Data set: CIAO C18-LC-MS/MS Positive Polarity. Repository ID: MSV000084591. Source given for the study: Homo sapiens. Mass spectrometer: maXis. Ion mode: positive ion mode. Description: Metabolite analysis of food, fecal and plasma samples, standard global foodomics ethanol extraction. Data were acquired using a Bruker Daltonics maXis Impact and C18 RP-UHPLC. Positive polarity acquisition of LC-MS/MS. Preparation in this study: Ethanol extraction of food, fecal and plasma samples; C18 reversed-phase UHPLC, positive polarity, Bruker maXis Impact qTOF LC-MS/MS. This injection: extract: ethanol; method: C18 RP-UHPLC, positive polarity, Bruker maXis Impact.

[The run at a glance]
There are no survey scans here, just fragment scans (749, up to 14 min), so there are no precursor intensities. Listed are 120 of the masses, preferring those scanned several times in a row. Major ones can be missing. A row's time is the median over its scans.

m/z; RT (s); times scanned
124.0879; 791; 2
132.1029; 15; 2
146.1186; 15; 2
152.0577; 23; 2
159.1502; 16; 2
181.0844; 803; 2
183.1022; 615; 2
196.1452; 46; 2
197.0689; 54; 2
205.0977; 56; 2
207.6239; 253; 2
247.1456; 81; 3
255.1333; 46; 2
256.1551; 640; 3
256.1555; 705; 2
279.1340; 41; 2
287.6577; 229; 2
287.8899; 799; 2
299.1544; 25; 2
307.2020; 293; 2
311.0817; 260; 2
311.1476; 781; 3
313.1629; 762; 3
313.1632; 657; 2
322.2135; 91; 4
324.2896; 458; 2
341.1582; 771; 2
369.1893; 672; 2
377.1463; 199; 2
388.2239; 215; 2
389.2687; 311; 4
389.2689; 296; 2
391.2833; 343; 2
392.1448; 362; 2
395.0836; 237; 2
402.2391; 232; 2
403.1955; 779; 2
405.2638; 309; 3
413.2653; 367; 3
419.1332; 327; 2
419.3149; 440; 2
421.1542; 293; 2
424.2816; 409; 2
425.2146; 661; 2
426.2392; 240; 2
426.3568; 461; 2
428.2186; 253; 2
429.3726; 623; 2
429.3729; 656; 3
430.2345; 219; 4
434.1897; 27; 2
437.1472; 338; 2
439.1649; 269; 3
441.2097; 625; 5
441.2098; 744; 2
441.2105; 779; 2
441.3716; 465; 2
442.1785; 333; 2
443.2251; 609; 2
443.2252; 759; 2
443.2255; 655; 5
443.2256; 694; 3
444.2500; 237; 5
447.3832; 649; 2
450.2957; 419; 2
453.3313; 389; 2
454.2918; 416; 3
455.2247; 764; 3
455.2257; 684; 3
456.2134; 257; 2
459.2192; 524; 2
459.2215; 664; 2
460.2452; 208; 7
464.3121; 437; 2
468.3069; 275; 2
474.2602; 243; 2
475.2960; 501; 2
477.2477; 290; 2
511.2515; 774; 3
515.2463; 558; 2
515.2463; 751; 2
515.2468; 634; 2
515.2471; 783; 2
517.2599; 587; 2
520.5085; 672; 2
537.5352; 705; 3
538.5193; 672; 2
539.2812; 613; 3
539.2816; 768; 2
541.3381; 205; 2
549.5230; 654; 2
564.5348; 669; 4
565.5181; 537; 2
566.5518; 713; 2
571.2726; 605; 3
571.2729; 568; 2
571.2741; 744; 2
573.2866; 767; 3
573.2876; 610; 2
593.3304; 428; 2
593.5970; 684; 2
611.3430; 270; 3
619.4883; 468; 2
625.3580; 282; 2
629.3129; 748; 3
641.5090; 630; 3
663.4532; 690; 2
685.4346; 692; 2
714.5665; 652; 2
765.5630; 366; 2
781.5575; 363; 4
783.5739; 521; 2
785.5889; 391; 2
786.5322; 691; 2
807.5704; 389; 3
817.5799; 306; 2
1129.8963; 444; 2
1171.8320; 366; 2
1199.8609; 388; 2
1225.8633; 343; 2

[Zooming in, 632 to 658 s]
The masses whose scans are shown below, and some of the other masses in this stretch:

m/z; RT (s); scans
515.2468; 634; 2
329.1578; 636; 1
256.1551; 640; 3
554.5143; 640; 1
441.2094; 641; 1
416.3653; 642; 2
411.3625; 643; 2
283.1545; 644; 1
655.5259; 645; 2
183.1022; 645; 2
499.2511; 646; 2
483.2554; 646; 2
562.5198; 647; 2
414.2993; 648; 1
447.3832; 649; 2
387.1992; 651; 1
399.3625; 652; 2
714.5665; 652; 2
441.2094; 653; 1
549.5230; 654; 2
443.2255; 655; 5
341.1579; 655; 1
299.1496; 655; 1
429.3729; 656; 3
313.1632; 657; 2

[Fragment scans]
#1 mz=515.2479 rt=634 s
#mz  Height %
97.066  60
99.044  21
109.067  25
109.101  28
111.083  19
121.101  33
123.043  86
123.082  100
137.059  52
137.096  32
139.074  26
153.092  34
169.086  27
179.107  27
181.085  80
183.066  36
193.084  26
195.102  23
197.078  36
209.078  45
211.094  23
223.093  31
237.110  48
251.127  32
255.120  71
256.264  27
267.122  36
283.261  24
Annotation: Best ion formula, uncertain: C21H35N6O9+. This spectrum alone may not be enough to confirm it. Estimated probability 0.73.
Annotated peaks: 283.261: C14H31N6+; 195.102: C11H15O3+; 193.084: C7H9N6O+; 181.085: C6H9N6O+; 179.107: C11H15O2+; 169.086: C9H13O3+; 153.092: C9H13O2+; 121.101: C9H13+; 109.101: C8H13+; 99.044: C5H7O2+; 97.066: C6H9O+

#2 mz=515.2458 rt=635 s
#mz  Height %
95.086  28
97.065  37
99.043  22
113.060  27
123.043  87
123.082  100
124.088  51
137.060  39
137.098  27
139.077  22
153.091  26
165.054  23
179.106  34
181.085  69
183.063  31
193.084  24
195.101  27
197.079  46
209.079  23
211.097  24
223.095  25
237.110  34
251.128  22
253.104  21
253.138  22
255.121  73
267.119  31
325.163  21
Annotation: Best ion formula, uncertain: C21H35N6O9+. This spectrum alone may not be enough to confirm it. Estimated probability 0.78.
Annotated peaks: 165.054: C9H9O3+; 153.091: C9H13O2+; 139.077: C8H11O2+; 137.098: C9H13O+; 137.060: C8H9O2+; 124.088: C6H10N3+; 113.060: C6H9O2+; 97.065: C6H9O+; 95.086: C7H11+

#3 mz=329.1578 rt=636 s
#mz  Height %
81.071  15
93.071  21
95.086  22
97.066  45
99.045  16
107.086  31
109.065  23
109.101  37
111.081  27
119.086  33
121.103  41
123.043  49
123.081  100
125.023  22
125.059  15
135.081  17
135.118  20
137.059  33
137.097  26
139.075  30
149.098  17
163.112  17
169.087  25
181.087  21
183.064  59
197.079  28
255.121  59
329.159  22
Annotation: Fragments with one fitting formula: 135.118 C10H15+, 119.086 C9H11+, 107.086 C8H11+, 95.086 C7H11+, 93.071 C7H9+, 81.071 C6H9+.

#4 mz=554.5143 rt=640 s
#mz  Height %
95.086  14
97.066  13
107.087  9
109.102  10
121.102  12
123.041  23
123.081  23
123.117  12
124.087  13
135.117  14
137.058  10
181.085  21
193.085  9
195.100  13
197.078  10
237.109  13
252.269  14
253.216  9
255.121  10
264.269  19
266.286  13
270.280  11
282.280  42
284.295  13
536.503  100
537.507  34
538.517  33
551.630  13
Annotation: Ion C34H68NO4+, likely [M+H]+ of C34H67NO4; structure open. Estimated probability 0.91.
Annotated peaks: 536.503: C34H66NO3+; 284.295: C18H38NO+; 282.280: C18H36NO+; 270.280: C17H36NO+; 266.286: C18H36N+; 264.269: C18H34N+; 253.216: C16H29O2+; 252.269: C17H34N+; 181.085: C10H13O3+; 135.117: C10H15+; 123.117: C9H15+; 121.102: C9H13+; 109.102: C8H13+; 107.087: C8H11+; 97.066: C6H9O+; 95.086: C7H11+

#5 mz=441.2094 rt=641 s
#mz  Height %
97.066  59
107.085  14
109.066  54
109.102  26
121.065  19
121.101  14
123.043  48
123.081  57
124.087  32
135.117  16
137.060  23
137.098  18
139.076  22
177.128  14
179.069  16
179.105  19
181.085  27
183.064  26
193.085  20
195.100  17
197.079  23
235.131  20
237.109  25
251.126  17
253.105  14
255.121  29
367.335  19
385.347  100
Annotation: Ion C20H34NaO9+, likely [M+Na]+ of C20H34O9; structure open. This scan alone may not settle the call. Estimated probability 0.80.
Annotated peaks: 253.105: C11H18NaO5+; 251.126: C12H20NaO4+; 237.109: C11H18NaO4+; 235.131: C12H20NaO3+; 197.079: C8H14NaO4+; 195.100: C9H16NaO3+; 193.085: C9H14NaO3+; 181.085: C8H14NaO3+; 179.105: C9H16NaO2+; 179.069: C8H12NaO3+; 177.128: C12H17O+; 139.076: C8H11O2+; 137.098: C9H13O+; 137.060: C8H9O2+; 135.117: C10H15+; 121.101: C9H13+; 121.065: C8H9O+; 109.102: C8H13+; 109.066: C7H9O+; 107.085: C8H11+; 97.066: C6H9O+

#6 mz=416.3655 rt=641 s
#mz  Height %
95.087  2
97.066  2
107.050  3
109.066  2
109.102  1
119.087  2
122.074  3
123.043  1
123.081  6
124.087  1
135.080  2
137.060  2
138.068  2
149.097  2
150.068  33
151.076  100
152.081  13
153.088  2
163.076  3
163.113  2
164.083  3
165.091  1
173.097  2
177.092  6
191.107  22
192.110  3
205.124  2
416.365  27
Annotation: Formula candidates: C24H51NO2P+, score 0.23.

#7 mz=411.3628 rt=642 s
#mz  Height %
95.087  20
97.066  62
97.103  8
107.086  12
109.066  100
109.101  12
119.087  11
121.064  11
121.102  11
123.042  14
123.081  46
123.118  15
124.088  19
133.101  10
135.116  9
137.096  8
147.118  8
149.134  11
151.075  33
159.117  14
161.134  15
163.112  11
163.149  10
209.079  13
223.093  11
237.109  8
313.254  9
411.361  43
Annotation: Best ion formula, uncertain: C29H47O+. Estimated probability 0.54.
Ranked candidates for C29H46O [M+H]+: CCC(=CCC(C)C)C(C)C1CCC2C3CCC4=CC(=O)CCC4(C)C3CCC12C (8%); Stigmasta-4,22-dien-3-one, CCC(C=CC(C)C1CCC2C3CCC4=CC(=O)CCC4(C)C3CCC12C)C(C)C (7%); C=C(CCC(C)C1CCC2C3CCC4=CC(=O)CCC4(C)C3CCC12C)C(C)(C)C (5%); CC(C)=C(C)CCC(C)C1CCC2C3C(C)CC4=CC(=O)CCC4(C)C3CCC12C (4%); C=C(CCC(C)C1CCC2C3CCC4=CC(=O)CCC4(C)C3CCC12C)C(C)CC (4%); other (72%)
Annotated peaks: 411.361: C29H47O+ (precursor); 313.254: C22H33O+; 163.149: C12H19+; 163.112: C11H15O+; 161.134: C12H17+; 159.117: C12H15+; 149.134: C11H17+; 147.118: C11H15+; 137.096: C9H13O+; 135.116: C10H15+; 133.101: C10H13+; 123.118: C9H15+; 121.102: C9H13+; 121.064: C8H9O+; 119.087: C9H11+; 109.101: C8H13+; 109.066: C7H9O+; 107.086: C8H11+; 97.066: C6H9O+; 95.087: C7H11+

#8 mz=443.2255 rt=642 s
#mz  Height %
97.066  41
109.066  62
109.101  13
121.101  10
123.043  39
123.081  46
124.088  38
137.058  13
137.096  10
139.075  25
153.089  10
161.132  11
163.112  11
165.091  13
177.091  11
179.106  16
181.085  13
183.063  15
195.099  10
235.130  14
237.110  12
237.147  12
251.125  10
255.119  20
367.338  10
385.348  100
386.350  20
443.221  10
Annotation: Best ion formula, uncertain: C20H36NaO9+. This scan alone may not settle the call. Estimated probability 0.72.
Annotated peaks: 251.125: C12H20NaO4+; 237.110: C11H18NaO4+; 235.130: C12H20NaO3+; 195.099: C9H16NaO3+; 183.063: C7H12NaO4+; 165.091: C10H13O2+; 163.112: C11H15O+; 161.132: C12H17+; 153.089: C7H14NaO2+; 137.058: C6H10NaO2+; 121.101: C9H13+; 109.101: C8H13+; 109.066: C7H9O+; 97.066: C6H9O+

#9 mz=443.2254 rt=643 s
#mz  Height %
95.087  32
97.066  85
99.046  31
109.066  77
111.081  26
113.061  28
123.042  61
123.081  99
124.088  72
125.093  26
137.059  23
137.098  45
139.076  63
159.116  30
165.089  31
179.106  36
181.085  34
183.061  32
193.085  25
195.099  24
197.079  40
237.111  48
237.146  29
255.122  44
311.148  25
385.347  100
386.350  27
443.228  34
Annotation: Best ion formula, uncertain: C20H36NaO9+. This scan alone may not settle the call. Estimated probability 0.72.
Annotated peaks: 443.228: C20H36NaO9+ (precursor); 311.148: C14H24NaO6+; 237.146: C12H22NaO3+; 197.079: C8H14NaO4+; 195.099: C9H16NaO3+; 181.085: C8H14NaO3+; 165.089: C8H14NaO2+; 139.076: C8H11O2+; 137.098: C9H13O+; 113.061: C6H9O2+; 111.081: C7H11O+; 109.066: C7H9O+; 97.066: C6H9O+; 95.087: C7H11+

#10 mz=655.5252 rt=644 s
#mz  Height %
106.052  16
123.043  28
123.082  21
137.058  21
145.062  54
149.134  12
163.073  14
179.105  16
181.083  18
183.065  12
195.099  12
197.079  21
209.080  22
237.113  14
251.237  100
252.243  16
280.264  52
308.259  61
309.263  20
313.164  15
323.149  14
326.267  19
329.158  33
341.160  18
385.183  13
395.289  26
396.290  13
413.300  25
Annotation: Ion C37H71N2O7+, likely [M+H]+ of C37H70N2O7; structure open. Estimated probability 0.98. Likely class: Carboxylic acids and derivatives.
Annotated peaks: 413.300: C22H41N2O5+; 341.160: C17H25O7+; 329.158: C16H25O7+; 323.149: C17H23O6+; 313.164: C16H25O6+; 308.259: C19H34NO2+; 280.264: C18H34NO+; 251.237: C17H31O+; 237.113: C13H17O4+; 197.079: C5H13N2O6+; 195.099: C6H15N2O5+; 183.065: C9H11O4+; 181.083: C5H13N2O5+; 163.073: C5H11N2O4+; 149.134: C11H17+; 145.062: C5H9N2O3+; 106.052: C3H8NO3+

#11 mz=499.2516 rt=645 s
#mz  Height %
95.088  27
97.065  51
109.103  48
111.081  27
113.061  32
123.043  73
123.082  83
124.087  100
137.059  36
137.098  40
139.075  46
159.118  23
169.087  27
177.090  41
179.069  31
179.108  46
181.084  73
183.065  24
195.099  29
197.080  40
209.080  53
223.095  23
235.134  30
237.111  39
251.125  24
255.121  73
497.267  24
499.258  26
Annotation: Best ion formula, uncertain: C23H40NaO10+. Estimated probability 0.56.
Annotated peaks: 499.258: C23H40NaO10+ (precursor); 255.121: C11H20NaO5+; 251.125: C12H20NaO4+; 237.111: C11H18NaO4+; 235.134: C14H19O3+; 223.095: C10H16NaO4+; 195.099: C9H16NaO3+; 181.084: C8H14NaO3+; 179.108: C11H15O2+; 179.069: C8H12NaO3+; 177.090: C9H14NaO2+; 169.087: C9H13O3+; 159.118: C12H15+; 139.075: C8H11O2+; 137.098: C9H13O+; 137.059: C6H10NaO2+; 113.061: C6H9O2+; 111.081: C7H11O+; 109.103: C8H13+; 97.065: C6H9O+

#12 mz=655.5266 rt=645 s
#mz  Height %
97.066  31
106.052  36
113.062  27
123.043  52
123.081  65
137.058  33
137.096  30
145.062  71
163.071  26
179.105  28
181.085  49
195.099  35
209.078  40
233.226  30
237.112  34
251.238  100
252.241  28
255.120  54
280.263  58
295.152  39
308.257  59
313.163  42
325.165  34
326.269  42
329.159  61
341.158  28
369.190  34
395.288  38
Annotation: Best ion formula, uncertain: C37H71N2O7+. Estimated probability 0.61.
Ranked candidates for C37H70N2O7 [M+H]+: CC(C)CCCCCCCCCCCC(=O)OC(CCCCCCCCCCCC(C)C)CC(=O)NCC(=O)NC(CO)C(=O)O (40%); NAGlySer 15:0/17:0, CCCCCCCCCCCCCCC(=O)OC(CCCCCCCC)CCCCCCCC(=O)NCC(=O)NC(CO)C(=O)O (3%); CCCC(C)CCCCCCCCCC(CC(=O)NCC(=O)NC(CO)C(=O)O)OC(=O)CCCCCCCCCCCC(C)C (3%); other (54%)
Annotated peaks: 329.159: C16H25O7+; 326.269: C19H36NO3+; 325.165: C17H25O6+; 313.163: C16H25O6+; 308.257: C19H34NO2+; 280.263: C18H34NO+; 255.120: C8H19N2O7+; 251.238: C17H31O+; 237.112: C13H17O4+; 233.226: C17H29+; 195.099: C6H15N2O5+; 179.105: C6H15N2O4+; 163.071: C5H11N2O4+; 145.062: C5H9N2O3+; 137.096: C9H13O+; 97.066: C6H9O+

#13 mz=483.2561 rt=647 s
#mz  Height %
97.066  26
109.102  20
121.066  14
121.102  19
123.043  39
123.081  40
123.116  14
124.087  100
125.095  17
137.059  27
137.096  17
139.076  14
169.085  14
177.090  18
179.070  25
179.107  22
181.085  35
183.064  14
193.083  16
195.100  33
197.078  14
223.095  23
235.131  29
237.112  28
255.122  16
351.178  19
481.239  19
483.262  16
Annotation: Fragments with one fitting formula: 121.102 C9H13+, 109.102 C8H13+. Formula candidates: C23H40NaO9+, score 0.16.

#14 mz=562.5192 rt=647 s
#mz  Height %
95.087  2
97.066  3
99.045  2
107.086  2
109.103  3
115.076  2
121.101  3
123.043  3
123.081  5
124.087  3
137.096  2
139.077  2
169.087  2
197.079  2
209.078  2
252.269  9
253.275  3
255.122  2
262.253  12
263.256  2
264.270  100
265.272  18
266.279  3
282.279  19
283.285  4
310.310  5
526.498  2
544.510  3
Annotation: Fragments are those of a ceramide. Mass fits Cer 18:1;O2/18:2, C36H67NO3, as [M+H]+.
Annotated peaks: 310.310: C20H40NO+; 282.279: C18H36NO+; 264.270: C18H34N+; 262.253: C18H32N+; 252.269: C17H34N+

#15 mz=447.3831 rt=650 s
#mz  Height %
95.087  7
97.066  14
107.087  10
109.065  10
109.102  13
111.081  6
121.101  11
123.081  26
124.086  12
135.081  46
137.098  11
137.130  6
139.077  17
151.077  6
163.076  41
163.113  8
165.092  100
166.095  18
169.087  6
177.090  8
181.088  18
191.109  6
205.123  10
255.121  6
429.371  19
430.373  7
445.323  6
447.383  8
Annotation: The ion is C29H51O3+. Estimated probability 1.00. Likely class: Prenol lipids.
Annotated peaks: 447.383: C29H51O3+ (precursor); 429.371: C29H49O2+; 205.123: C13H17O2+; 191.109: C12H15O2+; 181.088: C10H13O3+; 169.087: C9H13O3+; 165.092: C10H13O2+; 163.113: C11H15O+; 163.076: C10H11O2+; 139.077: C8H11O2+; 137.098: C9H13O+; 135.081: C9H11O+; 121.101: C9H13+; 111.081: C7H11O+; 109.102: C8H13+; 109.065: C7H9O+; 107.087: C8H11+; 97.066: C6H9O+; 95.087: C7H11+

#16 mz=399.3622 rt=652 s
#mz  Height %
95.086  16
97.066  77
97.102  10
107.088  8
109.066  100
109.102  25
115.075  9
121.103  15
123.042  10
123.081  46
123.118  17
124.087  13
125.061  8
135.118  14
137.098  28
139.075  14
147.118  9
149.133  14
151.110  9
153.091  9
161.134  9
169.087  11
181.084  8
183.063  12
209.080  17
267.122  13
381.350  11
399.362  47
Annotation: The ion is C28H47O+. Estimated probability 0.98. Likely class: Steroids and steroid derivatives.
Annotated peaks: 399.362: C28H47O+ (precursor); 381.350: C28H45+; 161.134: C12H17+; 149.133: C11H17+; 147.118: C11H15+; 137.098: C9H13O+; 135.118: C10H15+; 123.118: C9H15+; 109.102: C8H13+; 109.066: C7H9O+; 97.102: C7H13+; 97.066: C6H9O+; 95.086: C7H11+

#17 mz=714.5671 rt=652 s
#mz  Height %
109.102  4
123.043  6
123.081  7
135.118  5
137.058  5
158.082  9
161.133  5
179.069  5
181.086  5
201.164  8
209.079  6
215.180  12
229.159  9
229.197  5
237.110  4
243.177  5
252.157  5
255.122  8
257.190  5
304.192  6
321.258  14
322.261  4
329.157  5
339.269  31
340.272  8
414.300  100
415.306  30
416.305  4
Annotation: Ion C44H76NO6+, likely [M+H]+ of C44H75NO6; structure open. Estimated probability 0.90. Likely class: Steroids and steroid derivatives.
Ranked candidates for C44H75NO6 [M+H]+: CCCCCCCCC=CCCCCCCCC(=O)OC1CCC2(C)C(CCC3C2CC(O)C2(C)C(C(C)CCC(=O)NCC(=O)O)CCC32)C1 (in silico) (14%); other (86%)
Annotated peaks: 414.300: C26H40NO3+; 339.269: C24H35O+; 329.157: C23H21O2+; 321.258: C24H33+; 304.192: C18H26NO3+; 257.190: C18H25O+; 255.122: C13H19O5+; 243.177: C17H23O+; 229.197: C17H25+; 229.159: C16H21O+; 215.180: C16H23+; 201.164: C15H21+; 181.086: C10H13O3+; 161.133: C12H17+; 158.082: C7H12NO3+; 135.118: C10H15+; 109.102: C8H13+

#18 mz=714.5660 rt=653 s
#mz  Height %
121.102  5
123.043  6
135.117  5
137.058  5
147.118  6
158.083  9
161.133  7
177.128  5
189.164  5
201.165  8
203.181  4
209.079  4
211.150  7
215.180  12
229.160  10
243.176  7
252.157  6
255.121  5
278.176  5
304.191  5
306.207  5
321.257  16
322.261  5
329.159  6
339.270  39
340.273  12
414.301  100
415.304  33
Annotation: Ion C44H76NO6+, likely [M+H]+ of C44H75NO6; structure open. Estimated probability 0.92.
Ranked candidates for C44H75NO6 [M+H]+: CCCCCCCCC=CCCCCCCCC(=O)OC1CCC2(C)C(CCC3C2CC(O)C2(C)C(C(C)CCC(=O)NCC(=O)O)CCC32)C1 (in silico) (14%); other (86%)
Annotated peaks: 414.301: C26H40NO3+; 339.270: C24H35O+; 321.257: C24H33+; 306.207: C18H28NO3+; 304.191: C18H26NO3+; 278.176: C16H24NO3+; 243.176: C17H23O+; 229.160: C16H21O+; 215.180: C16H23+; 211.150: C16H19+; 203.181: C15H23+; 201.165: C15H21+; 189.164: C14H21+; 177.128: C12H17O+; 161.133: C12H17+; 158.083: C7H12NO3+; 147.118: C11H15+; 135.117: C10H15+; 121.102: C9H13+

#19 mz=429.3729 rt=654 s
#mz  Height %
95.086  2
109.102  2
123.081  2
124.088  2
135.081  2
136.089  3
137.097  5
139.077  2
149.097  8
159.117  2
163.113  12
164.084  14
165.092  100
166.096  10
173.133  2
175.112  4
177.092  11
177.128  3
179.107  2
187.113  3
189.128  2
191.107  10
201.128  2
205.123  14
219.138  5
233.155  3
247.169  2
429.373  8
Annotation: Ion C29H49O2+, likely [M+H]+ of C29H48O2; structure open. Estimated probability 0.74. Likely class: Prenol lipids.
Annotated peaks: 429.373: C29H49O2+ (precursor); 219.138: C14H19O2+; 205.123: C13H17O2+; 191.107: C12H15O2+; 177.092: C11H13O2+; 165.092: C10H13O2+; 163.113: C11H15O+; 149.097: C10H13O+; 137.097: C9H13O+

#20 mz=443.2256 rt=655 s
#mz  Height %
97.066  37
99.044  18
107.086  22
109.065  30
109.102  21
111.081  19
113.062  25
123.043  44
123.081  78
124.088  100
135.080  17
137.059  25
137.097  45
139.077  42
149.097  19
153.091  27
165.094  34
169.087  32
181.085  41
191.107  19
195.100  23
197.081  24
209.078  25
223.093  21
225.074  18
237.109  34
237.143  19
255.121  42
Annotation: Best ion formula, uncertain: C20H36NaO9+. This scan alone may not settle the call. Estimated probability 0.64.
Annotated peaks: 255.121: C11H20NaO5+; 237.109: C11H18NaO4+; 225.074: C9H14NaO5+; 197.081: C10H13O4+; 195.100: C9H16NaO3+; 191.107: C12H15O2+; 169.087: C9H13O3+; 153.091: C9H13O2+; 149.097: C10H13O+; 137.097: C9H13O+; 137.059: C8H9O2+; 111.081: C7H11O+; 109.102: C8H13+; 109.065: C7H9O+; 107.086: C8H11+; 99.044: C5H7O2+; 97.066: C6H9O+

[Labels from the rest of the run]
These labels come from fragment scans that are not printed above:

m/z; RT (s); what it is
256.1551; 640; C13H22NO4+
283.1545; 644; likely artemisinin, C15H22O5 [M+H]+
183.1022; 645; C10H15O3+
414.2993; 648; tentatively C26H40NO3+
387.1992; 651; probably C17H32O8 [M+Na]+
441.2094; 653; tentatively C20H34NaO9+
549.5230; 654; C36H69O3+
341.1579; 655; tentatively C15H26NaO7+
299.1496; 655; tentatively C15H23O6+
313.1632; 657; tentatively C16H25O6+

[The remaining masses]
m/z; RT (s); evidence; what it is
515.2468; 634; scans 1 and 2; tentatively C21H35N6O9+
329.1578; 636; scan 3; no label
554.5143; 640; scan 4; probably C34H67NO4 [M+H]+
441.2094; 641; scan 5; probably C20H34O9 [M+Na]+
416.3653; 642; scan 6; no label
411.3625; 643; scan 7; tentatively C29H47O+
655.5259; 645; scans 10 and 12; probably C37H70N2O7 [M+H]+
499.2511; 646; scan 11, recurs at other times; tentatively C23H40NaO10+ (perhaps background, or a peak's tail)
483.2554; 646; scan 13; no label
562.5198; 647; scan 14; Cer 18:1;O2/18:2, C36H67NO3 [M+H]+
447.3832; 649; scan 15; C29H51O3+
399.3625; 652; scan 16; C28H47O+
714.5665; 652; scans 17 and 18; probably C44H75NO6 [M+H]+
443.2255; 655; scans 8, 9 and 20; tentatively C20H36NaO9+
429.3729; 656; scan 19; probably C29H48O2 [M+H]+